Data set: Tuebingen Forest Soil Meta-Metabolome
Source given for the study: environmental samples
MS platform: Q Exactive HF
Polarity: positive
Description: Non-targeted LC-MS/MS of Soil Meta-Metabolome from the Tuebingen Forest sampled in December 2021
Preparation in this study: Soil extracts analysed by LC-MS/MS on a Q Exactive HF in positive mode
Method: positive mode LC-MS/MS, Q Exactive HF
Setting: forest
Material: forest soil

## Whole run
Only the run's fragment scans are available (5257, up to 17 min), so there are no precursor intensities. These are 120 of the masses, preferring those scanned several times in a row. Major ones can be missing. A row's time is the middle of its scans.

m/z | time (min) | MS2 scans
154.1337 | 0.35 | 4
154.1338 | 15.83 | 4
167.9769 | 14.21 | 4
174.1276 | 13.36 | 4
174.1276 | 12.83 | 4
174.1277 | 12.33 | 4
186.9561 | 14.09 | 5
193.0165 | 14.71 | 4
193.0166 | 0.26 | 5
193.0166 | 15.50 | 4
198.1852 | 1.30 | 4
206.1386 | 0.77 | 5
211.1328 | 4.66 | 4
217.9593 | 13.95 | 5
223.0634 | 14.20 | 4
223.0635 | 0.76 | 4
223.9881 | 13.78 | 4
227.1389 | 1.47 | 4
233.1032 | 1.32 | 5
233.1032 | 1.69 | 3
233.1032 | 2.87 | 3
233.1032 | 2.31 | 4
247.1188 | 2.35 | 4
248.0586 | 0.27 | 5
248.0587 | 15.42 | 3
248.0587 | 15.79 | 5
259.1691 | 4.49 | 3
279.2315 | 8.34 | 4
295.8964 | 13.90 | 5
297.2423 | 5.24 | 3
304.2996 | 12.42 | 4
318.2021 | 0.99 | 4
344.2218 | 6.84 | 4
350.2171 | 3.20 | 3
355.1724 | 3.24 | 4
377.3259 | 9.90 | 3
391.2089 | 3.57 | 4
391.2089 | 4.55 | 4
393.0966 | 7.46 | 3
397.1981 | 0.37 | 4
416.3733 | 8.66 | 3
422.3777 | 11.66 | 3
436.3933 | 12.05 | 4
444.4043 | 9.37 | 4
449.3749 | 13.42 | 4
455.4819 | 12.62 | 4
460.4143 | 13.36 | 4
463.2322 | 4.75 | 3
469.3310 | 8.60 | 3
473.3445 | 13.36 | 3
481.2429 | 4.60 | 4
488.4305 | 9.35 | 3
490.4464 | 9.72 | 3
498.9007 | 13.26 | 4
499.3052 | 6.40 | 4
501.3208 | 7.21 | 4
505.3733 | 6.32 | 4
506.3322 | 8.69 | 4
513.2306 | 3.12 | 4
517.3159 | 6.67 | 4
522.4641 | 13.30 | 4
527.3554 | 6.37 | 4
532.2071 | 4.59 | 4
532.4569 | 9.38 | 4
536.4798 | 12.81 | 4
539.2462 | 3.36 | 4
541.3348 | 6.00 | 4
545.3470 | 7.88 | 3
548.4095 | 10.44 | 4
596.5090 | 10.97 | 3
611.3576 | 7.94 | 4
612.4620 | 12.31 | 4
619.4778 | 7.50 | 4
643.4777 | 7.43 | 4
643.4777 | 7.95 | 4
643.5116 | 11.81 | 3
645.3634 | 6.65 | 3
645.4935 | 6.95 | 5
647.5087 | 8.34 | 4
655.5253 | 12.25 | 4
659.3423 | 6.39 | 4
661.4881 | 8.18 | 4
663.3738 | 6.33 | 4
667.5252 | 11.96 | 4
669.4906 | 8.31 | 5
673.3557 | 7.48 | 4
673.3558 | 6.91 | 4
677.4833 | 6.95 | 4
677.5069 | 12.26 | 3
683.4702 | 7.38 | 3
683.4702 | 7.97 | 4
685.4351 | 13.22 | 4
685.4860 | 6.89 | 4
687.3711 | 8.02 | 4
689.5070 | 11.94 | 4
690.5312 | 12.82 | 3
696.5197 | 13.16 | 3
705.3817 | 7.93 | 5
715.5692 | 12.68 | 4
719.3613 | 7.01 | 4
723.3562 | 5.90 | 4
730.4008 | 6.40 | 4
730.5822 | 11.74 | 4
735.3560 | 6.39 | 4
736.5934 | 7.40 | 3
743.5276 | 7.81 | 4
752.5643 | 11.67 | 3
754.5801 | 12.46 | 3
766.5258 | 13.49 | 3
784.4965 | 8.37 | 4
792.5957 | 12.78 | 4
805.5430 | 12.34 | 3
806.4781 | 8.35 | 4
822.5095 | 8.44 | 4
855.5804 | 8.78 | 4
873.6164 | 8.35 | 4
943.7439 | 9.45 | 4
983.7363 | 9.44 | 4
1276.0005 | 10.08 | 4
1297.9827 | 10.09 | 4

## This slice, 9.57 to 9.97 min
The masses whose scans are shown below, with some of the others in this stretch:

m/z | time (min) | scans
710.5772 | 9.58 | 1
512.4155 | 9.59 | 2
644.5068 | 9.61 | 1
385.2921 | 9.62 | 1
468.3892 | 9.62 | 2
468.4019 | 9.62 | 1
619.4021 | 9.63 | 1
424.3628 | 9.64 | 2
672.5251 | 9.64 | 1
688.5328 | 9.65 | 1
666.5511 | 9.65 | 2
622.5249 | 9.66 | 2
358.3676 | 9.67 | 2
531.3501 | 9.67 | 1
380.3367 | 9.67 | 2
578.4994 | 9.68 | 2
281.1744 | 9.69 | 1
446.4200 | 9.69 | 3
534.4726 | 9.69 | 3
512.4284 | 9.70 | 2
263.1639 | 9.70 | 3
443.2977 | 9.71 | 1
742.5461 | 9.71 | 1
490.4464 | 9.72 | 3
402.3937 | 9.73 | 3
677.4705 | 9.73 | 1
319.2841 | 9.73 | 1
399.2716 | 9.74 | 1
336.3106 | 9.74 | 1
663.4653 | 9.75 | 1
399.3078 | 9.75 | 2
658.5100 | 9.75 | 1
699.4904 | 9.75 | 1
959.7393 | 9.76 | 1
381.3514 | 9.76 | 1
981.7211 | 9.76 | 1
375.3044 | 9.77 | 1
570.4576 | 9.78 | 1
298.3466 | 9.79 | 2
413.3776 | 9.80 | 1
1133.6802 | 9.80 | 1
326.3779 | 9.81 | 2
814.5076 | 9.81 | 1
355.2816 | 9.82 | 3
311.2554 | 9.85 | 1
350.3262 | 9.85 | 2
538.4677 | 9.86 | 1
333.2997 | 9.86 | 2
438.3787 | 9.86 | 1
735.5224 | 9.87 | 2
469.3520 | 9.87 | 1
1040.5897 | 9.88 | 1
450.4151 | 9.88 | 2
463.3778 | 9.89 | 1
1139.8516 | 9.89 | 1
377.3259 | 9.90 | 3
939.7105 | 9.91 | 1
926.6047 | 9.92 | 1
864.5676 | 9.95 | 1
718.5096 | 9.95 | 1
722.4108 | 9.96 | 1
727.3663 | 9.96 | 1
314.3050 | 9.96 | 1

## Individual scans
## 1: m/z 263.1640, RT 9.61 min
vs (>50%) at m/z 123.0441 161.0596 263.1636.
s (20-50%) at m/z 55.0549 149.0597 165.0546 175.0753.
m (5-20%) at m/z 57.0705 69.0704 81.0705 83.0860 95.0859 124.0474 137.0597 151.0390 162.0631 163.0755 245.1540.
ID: The ion is C16H23O3+. Estimated probability 1.00.
Assigned peaks:
55.0549 = C4H7+
57.0705 = C4H9+
69.0704 = C5H9+
81.0705 = C6H9+
83.0860 = C6H11+
95.0859 = C7H11+
123.0441 = C7H7O2+
137.0597 = C8H9O2+
149.0597 = C9H9O2+
151.0390 = C8H7O3+
161.0596 = C10H9O2+
163.0755 = C10H11O2+
165.0546 = C9H9O3+
175.0753 = C11H11O2+
245.1540 = C16H21O2+
263.1636 = C16H23O3+ precursor

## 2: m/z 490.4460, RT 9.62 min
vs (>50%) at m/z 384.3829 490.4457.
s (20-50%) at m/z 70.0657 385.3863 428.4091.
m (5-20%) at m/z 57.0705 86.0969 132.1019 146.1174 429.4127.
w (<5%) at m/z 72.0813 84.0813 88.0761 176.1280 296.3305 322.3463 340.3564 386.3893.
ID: Likely formula C28H59NO5 ([M+H]+, ion C28H60NO5+). Estimated probability 0.83.
Possible structures (probability):
CCCCCCCCCCCCCCCCCCN(CCOCCO)CCOCCOCCO as [M+H]+ (48%)
CCCCCCCCCCCCCCCCCC[N+](CCO)(CCOCCO)CCOCCO as [M]+ (20%)
none of these (32%)
Assigned peaks:
57.0705 = C4H9+
70.0657 = C4H8N+
72.0813 = C4H10N+
84.0813 = C5H10N+
86.0969 = C5H12N+
88.0761 = C4H10NO+
132.1019 = C6H14NO2+
146.1174 = C7H16NO2+
176.1280 = C8H18NO3+
296.3305 = C20H42N+
384.3829 = C24H50NO2+
428.4091 = C26H54NO3+
490.4457 = C28H60NO5+ precursor

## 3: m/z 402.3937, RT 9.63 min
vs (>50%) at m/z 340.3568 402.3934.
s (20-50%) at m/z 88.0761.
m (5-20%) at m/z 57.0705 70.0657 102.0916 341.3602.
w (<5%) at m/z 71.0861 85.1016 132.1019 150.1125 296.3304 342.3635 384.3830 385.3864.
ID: [M+H]+ of C24H51NO3; a weak lead is 2-[2-(2-hydroxyethoxy)ethyl-octadecylamino]ethanol, CCCCCCCCCCCCCCCCCCN(CCO)CCOCCO or something close to it. Estimated probability 0.63.
Assigned peaks:
57.0705 = C4H9+
70.0657 = C4H8N+
71.0861 = C5H11+
88.0761 = C4H10NO+
102.0916 = C5H12NO+
340.3568 = C22H46NO+
384.3830 = C24H50NO2+
402.3934 = C24H52NO3+ precursor

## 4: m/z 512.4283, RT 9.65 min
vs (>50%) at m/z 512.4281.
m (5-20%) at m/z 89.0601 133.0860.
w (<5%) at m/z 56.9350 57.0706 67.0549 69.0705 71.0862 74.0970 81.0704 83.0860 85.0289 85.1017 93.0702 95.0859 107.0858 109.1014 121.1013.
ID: Appears at about the same time as scan 2, and together they fit one molecule, C28H59NO5, as [M+H]+ there and [M+Na]+ here. The ion is then C28H59NNaO5+.
Assigned peaks:
57.0706 = C4H9+
67.0549 = C5H7+
69.0705 = C5H9+
71.0862 = C5H11+
74.0970 = C4H12N+
81.0704 = C6H9+
83.0860 = C6H11+
85.0289 = C4H5O2+
85.1017 = C6H13+
93.0702 = C7H9+
95.0859 = C7H11+
107.0858 = C8H11+
109.1014 = C8H13+
512.4281 = C28H59NNaO5+ precursor

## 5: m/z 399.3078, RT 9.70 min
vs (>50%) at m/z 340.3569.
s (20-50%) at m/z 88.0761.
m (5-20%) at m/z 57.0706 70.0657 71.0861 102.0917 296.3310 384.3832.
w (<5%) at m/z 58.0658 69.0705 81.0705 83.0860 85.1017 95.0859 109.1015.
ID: Low-mass fragments fit 102.0917 C5H12NO+, 88.0761 C4H10NO+.

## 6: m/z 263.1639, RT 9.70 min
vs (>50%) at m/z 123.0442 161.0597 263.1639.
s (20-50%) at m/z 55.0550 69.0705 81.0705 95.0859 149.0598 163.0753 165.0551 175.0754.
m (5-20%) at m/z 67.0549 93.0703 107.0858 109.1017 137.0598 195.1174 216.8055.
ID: The ion is C16H23O3+. Estimated probability 1.00.
Assigned peaks:
55.0550 = C4H7+
67.0549 = C5H7+
69.0705 = C5H9+
81.0705 = C6H9+
93.0703 = C7H9+
95.0859 = C7H11+
107.0858 = C8H11+
109.1017 = C8H13+
123.0442 = C7H7O2+
137.0598 = C8H9O2+
149.0598 = C9H9O2+
161.0597 = C10H9O2+
163.0753 = C10H11O2+
165.0551 = C9H9O3+
175.0754 = C11H11O2+
195.1174 = C15H15+
263.1639 = C16H23O3+ precursor

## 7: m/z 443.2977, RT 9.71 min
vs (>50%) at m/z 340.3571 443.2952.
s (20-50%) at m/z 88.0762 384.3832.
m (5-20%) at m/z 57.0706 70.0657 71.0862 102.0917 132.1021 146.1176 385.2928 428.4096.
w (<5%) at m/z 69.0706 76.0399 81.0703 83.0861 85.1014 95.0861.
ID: Low-mass fragments fit 146.1176 C7H16NO2+, 132.1021 C6H14NO2+, 102.0917 C5H12NO+, 88.0762 C4H10NO+.

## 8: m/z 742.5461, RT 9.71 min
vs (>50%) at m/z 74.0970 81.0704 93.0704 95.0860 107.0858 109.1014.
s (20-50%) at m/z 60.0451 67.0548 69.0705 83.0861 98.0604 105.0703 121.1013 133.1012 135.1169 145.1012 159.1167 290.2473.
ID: Low-mass fragments fit 109.1014 C8H13+, 107.0858 C8H11+, 105.0703 C8H9+, 98.0604 C5H8NO+, 95.0860 C7H11+, 93.0704 C7H9+, 83.0861 C6H11+, 81.0704 C6H9+.

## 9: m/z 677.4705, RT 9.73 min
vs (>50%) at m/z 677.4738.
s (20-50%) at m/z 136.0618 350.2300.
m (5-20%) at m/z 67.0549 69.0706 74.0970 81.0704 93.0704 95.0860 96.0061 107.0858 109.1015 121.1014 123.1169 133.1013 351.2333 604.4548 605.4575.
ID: Low-mass fragments fit 136.0618 C5H6N5+, 109.1015 C8H13+, 107.0858 C8H11+, 95.0860 C7H11+, 93.0704 C7H9+, 81.0704 C6H9+. Often a marker: 136.0618 (protonated adenine); isomers are possible.

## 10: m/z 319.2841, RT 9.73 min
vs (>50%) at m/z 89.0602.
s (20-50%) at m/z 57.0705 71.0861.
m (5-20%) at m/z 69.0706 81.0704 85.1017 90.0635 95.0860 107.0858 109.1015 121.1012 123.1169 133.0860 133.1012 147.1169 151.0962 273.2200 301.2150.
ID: Likely Triethylene Glycol Monododecyl Ether, CCCCCCCCCCCCOCCOCCOCCO or a close isomer (C18H38O4, [M+H]+). Estimated probability 0.77.
Assigned peaks:
57.0705 = C4H9+
69.0706 = C5H9+
71.0861 = C5H11+
81.0704 = C6H9+
85.1017 = C6H13+
95.0860 = C7H11+
107.0858 = C8H11+
109.1015 = C8H13+
151.0962 = C6H15O4+

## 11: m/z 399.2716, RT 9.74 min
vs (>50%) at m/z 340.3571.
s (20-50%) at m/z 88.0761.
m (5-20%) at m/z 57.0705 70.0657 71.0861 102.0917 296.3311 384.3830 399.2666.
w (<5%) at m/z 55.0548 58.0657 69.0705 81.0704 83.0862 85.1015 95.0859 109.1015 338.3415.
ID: Low-mass fragments fit 102.0917 C5H12NO+, 88.0761 C4H10NO+.

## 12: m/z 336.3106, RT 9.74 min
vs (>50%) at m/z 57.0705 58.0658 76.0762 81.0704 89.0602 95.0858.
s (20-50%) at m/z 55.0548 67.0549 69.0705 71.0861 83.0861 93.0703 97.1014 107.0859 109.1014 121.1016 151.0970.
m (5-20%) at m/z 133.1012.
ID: Comes out with scan 10, and the two masses fit one molecule, C18H38O4, as [M+H]+ there and [M+NH4]+ here. The ion is then C18H42NO4+.
Assigned peaks:
55.0548 = C4H7+
57.0705 = C4H9+
67.0549 = C5H7+
69.0705 = C5H9+
71.0861 = C5H11+
81.0704 = C6H9+
83.0861 = C6H11+
93.0703 = C7H9+
95.0858 = C7H11+
97.1014 = C7H13+
107.0859 = C8H11+
109.1014 = C8H13+
151.0970 = C6H15O4+

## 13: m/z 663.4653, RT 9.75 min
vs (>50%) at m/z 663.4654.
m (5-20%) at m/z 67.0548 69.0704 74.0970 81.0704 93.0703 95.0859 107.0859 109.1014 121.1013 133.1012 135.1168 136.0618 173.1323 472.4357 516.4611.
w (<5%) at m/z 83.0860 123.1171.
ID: Low-mass fragments fit 173.1323 C13H17+, 136.0618 C5H6N5+, 109.1014 C8H13+, 107.0859 C8H11+, 95.0859 C7H11+, 93.0703 C7H9+, 83.0860 C6H11+, 81.0704 C6H9+. Often a marker: 136.0618 (protonated adenine); isomers are possible.

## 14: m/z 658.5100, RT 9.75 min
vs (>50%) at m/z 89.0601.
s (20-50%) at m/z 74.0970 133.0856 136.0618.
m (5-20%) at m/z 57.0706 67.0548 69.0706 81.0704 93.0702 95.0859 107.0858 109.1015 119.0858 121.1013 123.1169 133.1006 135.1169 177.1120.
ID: Best ion formula, uncertain: C33H72NO11+. This scan alone may not settle the call. Estimated probability 0.73.
Assigned peaks:
57.0706 = C4H9+
67.0548 = C5H7+
69.0706 = C5H9+
81.0704 = C6H9+
89.0601 = C4H9O2+
93.0702 = C7H9+
95.0859 = C7H11+
107.0858 = C8H11+
109.1015 = C8H13+
119.0858 = C9H11+
177.1120 = C8H17O4+

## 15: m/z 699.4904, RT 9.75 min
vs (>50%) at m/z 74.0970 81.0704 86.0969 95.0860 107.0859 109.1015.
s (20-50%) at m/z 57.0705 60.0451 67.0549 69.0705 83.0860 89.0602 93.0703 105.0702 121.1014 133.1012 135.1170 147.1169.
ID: Low-mass fragments fit 109.1015 C8H13+, 107.0859 C8H11+, 105.0702 C8H9+, 95.0860 C7H11+, 93.0703 C7H9+, 89.0602 C4H9O2+, 86.0969 C5H12N+, 83.0860 C6H11+, 81.0704 C6H9+. Often a marker: 89.0602 (polyethylene glycol unit), 86.0969 (leucine or isoleucine immonium); isomers are possible.

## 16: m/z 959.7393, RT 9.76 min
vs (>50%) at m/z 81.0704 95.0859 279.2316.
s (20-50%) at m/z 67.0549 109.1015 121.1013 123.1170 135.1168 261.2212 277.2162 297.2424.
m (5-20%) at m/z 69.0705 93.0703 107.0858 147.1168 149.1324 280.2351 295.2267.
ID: Low-mass fragments fit 149.1324 C11H17+, 109.1015 C8H13+, 107.0858 C8H11+, 95.0859 C7H11+, 93.0703 C7H9+, 81.0704 C6H9+.

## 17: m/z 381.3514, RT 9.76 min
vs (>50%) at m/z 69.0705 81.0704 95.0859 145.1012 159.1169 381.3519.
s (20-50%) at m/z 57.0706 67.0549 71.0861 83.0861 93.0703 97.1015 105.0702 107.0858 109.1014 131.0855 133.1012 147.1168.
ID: Likely formula C28H48O2 ([M+H-2H2O]+, ion C28H45+). Estimated probability 0.83. Class: Steroids and steroid derivatives.
Possible structures for C28H48O2 [M+H-2H2O]+ (probability):
CC(C)C(C)CCC(C)C1CCC2C3C(O)C=C4CC(O)CCC4(C)C3CCC12C (10%)
none of these (90%)
Assigned peaks:
57.0706 = C4H9+
67.0549 = C5H7+
69.0705 = C5H9+
71.0861 = C5H11+
81.0704 = C6H9+
83.0861 = C6H11+
93.0703 = C7H9+
95.0859 = C7H11+
97.1015 = C7H13+
105.0702 = C8H9+
107.0858 = C8H11+
109.1014 = C8H13+
381.3519 = C28H45+ precursor

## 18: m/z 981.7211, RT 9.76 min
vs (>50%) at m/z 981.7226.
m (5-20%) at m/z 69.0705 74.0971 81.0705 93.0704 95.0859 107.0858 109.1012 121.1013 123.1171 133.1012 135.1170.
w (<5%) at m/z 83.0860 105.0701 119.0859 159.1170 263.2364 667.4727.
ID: Low-mass fragments fit 119.0859 C9H11+, 109.1012 C8H13+, 107.0858 C8H11+, 105.0701 C8H9+, 95.0859 C7H11+, 93.0704 C7H9+, 83.0860 C6H11+.

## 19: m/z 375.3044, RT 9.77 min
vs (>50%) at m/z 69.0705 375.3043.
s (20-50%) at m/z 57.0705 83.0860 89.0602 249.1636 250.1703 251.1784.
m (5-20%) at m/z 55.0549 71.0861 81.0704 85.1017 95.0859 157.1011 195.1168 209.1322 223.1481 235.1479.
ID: The ion is C28H39+. Estimated probability 1.00.
Assigned peaks:
55.0549 = C4H7+
57.0705 = C4H9+
69.0705 = C5H9+
71.0861 = C5H11+
81.0704 = C6H9+
83.0860 = C6H11+
85.1017 = C6H13+
95.0859 = C7H11+
157.1011 = C12H13+
195.1168 = C15H15+
209.1322 = C16H17+
223.1481 = C17H19+
235.1479 = C18H19+
249.1636 = C19H21+
375.3043 = C28H39+ precursor

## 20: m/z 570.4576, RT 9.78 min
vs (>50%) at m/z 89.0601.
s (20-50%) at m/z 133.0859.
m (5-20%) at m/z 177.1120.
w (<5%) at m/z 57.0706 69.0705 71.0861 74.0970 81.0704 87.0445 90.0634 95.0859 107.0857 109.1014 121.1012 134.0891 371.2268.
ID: Likely formula C29H60O9 ([M+NH4]+, ion C29H64NO9+). Estimated probability 0.94.
Possible structures for C29H60O9 [M+NH4]+ (probability):
CCCCCCCCCCCC(C)OCCOCCOCCOCCOCCOCCOCCOCCO (26%)
CCCCCCCCCCCCCOCCOCCOCCOCCOCCOCCOCCOCCO (14%)
CCCCCCCCCCC(CC)OCCOCCOCCOCCOCCOCCOCCOCCO (in silico) (4%)
CCCCCCC(CCCCCC)OCCOCCOCCOCCOCCOCCOCCOCCO (in silico) (3%)
none of these (53%)
Assigned peaks:
87.0445 = C4H7O2+
89.0601 = C4H9O2+
177.1120 = C8H17O4+

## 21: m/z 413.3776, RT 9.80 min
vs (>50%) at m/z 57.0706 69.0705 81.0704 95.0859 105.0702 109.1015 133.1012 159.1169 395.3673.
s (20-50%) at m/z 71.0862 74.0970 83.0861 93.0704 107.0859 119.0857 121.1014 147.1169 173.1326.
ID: The ion is C29H49O+. Estimated probability 0.99.
Possible structures for C29H52O3 [M+H-2H2O]+ (probability):
CCC(CCC(C)C1CCC2C3CC(O)C4(O)CC(O)CCC4(C)C3CCC12C)C(C)C (6%)
CCC(CCC(C)C1CCC2C3C(O)CC4(O)CC(O)CCC4(C)C3CCC12C)C(C)C (4%)
none of these (90%)
Assigned peaks:
57.0706 = C4H9+
69.0705 = C5H9+
71.0862 = C5H11+
81.0704 = C6H9+
83.0861 = C6H11+
93.0704 = C7H9+
95.0859 = C7H11+
105.0702 = C8H9+
107.0859 = C8H11+
109.1015 = C8H13+
119.0857 = C9H11+
173.1326 = C13H17+
395.3673 = C29H47+

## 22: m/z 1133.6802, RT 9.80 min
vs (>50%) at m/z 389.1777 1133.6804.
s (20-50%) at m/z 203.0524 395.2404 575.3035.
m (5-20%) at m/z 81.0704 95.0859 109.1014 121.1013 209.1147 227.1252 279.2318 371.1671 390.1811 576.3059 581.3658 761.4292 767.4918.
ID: Low-mass fragments fit 109.1014 C8H13+, 95.0859 C7H11+.

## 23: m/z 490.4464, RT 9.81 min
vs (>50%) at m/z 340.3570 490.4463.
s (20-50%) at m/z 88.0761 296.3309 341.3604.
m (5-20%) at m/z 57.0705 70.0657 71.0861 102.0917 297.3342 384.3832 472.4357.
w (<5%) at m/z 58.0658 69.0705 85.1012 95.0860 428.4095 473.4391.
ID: [M+H]+ of C28H59NO5; a weak lead is CCCCCCCCCCCCCCCCCCN(CCO)CCOCCOCCOCCO or something close to it. Estimated probability 0.50.
Possible structures for C28H59NO5 [M+H]+ (probability):
CCCCCCCCCCCCCCCCCCN(CCO)CCOCCOCCOCCO (26%)
CCCCCCCCCCCCCCCCCCN(CCOCCO)CCOCCOCCO (7%)
none of these (67%)
Assigned peaks:
57.0705 = C4H9+
58.0658 = C3H8N+
70.0657 = C4H8N+
71.0861 = C5H11+
88.0761 = C4H10NO+
102.0917 = C5H12NO+
296.3309 = C20H42N+
340.3570 = C22H46NO+
384.3832 = C24H50NO2+
472.4357 = C28H58NO4+
490.4463 = C28H60NO5+ precursor

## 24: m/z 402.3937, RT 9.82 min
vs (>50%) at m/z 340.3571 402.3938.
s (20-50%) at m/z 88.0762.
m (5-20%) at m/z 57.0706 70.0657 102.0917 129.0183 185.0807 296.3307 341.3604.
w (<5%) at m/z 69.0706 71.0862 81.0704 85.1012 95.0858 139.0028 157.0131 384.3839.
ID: [M+H]+ of C24H51NO3; a weak lead is 2-[2-(2-hydroxyethoxy)ethyl-octadecylamino]ethanol, CCCCCCCCCCCCCCCCCCN(CCO)CCOCCO or something close to it. Estimated probability 0.58.
Assigned peaks:
57.0706 = C4H9+
70.0657 = C4H8N+
71.0862 = C5H11+
81.0704 = C6H9+
85.1012 = C6H13+
88.0762 = C4H10NO+
95.0858 = C7H11+
102.0917 = C5H12NO+
296.3307 = C20H42N+
340.3571 = C22H46NO+
384.3839 = C24H50NO2+
402.3938 = C24H52NO3+ precursor

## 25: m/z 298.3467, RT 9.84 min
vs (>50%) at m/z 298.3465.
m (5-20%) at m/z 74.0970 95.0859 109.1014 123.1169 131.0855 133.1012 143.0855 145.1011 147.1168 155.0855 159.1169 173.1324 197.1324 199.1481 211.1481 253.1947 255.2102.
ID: The ion is C20H44N+.

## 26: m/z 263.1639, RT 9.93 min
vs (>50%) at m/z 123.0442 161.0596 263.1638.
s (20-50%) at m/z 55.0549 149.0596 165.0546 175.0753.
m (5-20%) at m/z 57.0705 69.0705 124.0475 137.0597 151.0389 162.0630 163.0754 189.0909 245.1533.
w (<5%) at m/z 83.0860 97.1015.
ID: The ion is C16H23O3+. Estimated probability 1.00.
Assigned peaks:
55.0549 = C4H7+
57.0705 = C4H9+
69.0705 = C5H9+
83.0860 = C6H11+
97.1015 = C7H13+
123.0442 = C7H7O2+
137.0597 = C8H9O2+
149.0596 = C9H9O2+
151.0389 = C8H7O3+
161.0596 = C10H9O2+
163.0754 = C10H11O2+
165.0546 = C9H9O3+
175.0753 = C11H11O2+
189.0909 = C12H13O2+
245.1533 = C16H21O2+
263.1638 = C16H23O3+ precursor

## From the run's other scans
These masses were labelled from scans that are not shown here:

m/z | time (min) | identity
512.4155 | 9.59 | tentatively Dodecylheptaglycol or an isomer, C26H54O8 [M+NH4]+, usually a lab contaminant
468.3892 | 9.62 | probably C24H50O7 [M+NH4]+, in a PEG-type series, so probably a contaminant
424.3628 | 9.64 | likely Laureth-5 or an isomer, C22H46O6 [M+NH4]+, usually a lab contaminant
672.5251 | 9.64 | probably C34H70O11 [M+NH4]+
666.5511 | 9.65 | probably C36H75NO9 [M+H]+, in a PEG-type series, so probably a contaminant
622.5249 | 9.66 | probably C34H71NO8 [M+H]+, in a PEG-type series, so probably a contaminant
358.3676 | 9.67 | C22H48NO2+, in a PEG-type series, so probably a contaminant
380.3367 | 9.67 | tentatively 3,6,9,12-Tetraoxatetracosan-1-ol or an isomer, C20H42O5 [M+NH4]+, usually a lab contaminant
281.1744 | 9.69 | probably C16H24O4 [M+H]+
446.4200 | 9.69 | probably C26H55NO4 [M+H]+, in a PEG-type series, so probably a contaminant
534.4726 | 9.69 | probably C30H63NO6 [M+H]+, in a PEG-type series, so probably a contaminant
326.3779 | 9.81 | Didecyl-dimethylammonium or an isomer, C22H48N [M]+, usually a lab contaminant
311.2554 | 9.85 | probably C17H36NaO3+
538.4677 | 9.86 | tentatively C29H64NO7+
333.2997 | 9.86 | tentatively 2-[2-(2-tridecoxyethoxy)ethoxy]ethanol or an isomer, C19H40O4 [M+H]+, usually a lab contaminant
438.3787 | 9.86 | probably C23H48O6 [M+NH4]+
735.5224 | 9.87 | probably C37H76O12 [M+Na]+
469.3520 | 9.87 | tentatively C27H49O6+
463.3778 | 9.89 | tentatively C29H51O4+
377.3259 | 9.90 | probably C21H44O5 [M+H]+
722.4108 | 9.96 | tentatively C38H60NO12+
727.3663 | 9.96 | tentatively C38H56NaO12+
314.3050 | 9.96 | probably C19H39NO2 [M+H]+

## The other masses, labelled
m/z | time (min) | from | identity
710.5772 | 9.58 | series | probably an ethoxylated polymer, one of a series with steps of C2H4O
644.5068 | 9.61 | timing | probably [M+Na]+ of the molecule that gives 622.5249 (C34H71NO8), in a PEG-type series, so probably a contaminant
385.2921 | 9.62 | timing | probably [M+Na]+ of the molecule that gives 380.3367 (tentatively 3,6,9,12-Tetraoxatetracosan-1-ol or an isomer), usually a lab contaminant
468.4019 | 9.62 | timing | probably [M+Na]+ of the molecule that gives 446.4200 (C26H55NO4), in a PEG-type series, so probably a contaminant
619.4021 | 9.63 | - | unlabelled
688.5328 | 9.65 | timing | probably [M+Na]+ of the molecule that gives 666.5511 (C36H75NO9), in a PEG-type series, so probably a contaminant
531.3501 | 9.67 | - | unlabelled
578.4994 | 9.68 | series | probably an ethoxylated polymer, one of a series with steps of C2H4O
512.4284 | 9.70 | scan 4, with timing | probably [M+Na]+ of the molecule that gives 490.4464 (tentatively CCCCCCCCCCCCCCCCCCN(CCO)CCOCCOCCOCCO or an isomer), usually a lab contaminant
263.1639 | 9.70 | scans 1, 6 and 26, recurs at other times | C16H23O3+ (perhaps background, or a peak's tail)
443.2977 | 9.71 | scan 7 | unlabelled
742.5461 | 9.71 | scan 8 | unlabelled
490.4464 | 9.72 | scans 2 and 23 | tentatively CCCCCCCCCCCCCCCCCCN(CCO)CCOCCOCCOCCO or an isomer, C28H59NO5 [M+H]+, usually a lab contaminant
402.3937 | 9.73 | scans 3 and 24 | tentatively 2-[2-(2-hydroxyethoxy)ethyl-octadecylamino]ethanol or an isomer, C24H51NO3 [M+H]+, usually a lab contaminant
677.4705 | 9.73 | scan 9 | unlabelled
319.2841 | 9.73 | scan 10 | likely Triethylene Glycol Monododecyl Ether or an isomer, C18H38O4 [M+H]+, usually a lab contaminant
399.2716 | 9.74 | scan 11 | unlabelled
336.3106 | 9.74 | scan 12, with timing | probably [M+NH4]+ of the molecule that gives 319.2841 (likely Triethylene Glycol Monododecyl Ether or an isomer), usually a lab contaminant
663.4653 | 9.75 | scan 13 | unlabelled
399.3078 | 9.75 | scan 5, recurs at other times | unlabelled (perhaps background, or a peak's tail)
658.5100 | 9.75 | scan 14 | tentatively C33H72NO11+
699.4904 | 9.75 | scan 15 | unlabelled
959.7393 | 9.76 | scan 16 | unlabelled
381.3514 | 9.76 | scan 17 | probably C28H48O2 [M+H-2H2O]+
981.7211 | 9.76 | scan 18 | unlabelled
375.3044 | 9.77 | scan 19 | C28H39+
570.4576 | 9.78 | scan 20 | probably C29H60O9 [M+NH4]+
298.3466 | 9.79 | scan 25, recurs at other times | probably C20H44N+ (perhaps background, or a peak's tail)
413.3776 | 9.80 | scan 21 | C29H49O+
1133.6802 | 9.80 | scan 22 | unlabelled
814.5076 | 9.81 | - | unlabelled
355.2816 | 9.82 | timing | probably [M+Na]+ of the molecule that gives 333.2997 (tentatively 2-[2-(2-tridecoxyethoxy)ethoxy]ethanol or an isomer), usually a lab contaminant
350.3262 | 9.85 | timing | probably [M+NH4]+ of the molecule that gives 333.2997 (tentatively 2-[2-(2-tridecoxyethoxy)ethoxy]ethanol or an isomer), usually a lab contaminant
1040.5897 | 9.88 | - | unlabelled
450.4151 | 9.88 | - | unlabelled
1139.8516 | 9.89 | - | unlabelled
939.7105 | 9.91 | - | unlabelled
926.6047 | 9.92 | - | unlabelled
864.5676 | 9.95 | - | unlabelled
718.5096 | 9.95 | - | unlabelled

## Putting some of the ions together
- At 9.65 min, 2 masses probably come from one molecule, C36H75NO9, in a PEG-type series, so probably a contaminant: 666.5511 [M+H]+ and 688.5328 [M+Na]+.
- At 9.66 min, 2 masses probably come from one molecule, C34H71NO8, in a PEG-type series, so probably a contaminant: 622.5249 [M+H]+ and 644.5068 [M+Na]+.
- At 9.67 min, 2 masses probably come from one molecule, tentatively 3,6,9,12-Tetraoxatetracosan-1-ol or an isomer (C20H42O5), usually a lab contaminant: 380.3367 [M+NH4]+ and 385.2921 [M+Na]+.
- At 9.69 min, 2 masses probably come from one molecule, C26H55NO4, in a PEG-type series, so probably a contaminant: 446.4200 [M+H]+ and 468.4019 [M+Na]+.
- At 9.72 min, 2 masses probably come from one molecule, tentatively CCCCCCCCCCCCCCCCCCN(CCO)CCOCCOCCOCCO or an isomer (C28H59NO5), usually a lab contaminant: 490.4464 [M+H]+ and 512.4284 [M+Na]+.
- At 9.73 min, 2 masses probably come from one molecule, likely Triethylene Glycol Monododecyl Ether or an isomer (C18H38O4), usually a lab contaminant: 319.2841 [M+H]+ and 336.3106 [M+NH4]+.
- At 9.86 min, 3 masses probably come from one molecule, tentatively 2-[2-(2-tridecoxyethoxy)ethoxy]ethanol or an isomer (C19H40O4), usually a lab contaminant: 333.2997 [M+H]+, 355.2816 [M+Na]+ and 350.3262 [M+NH4]+.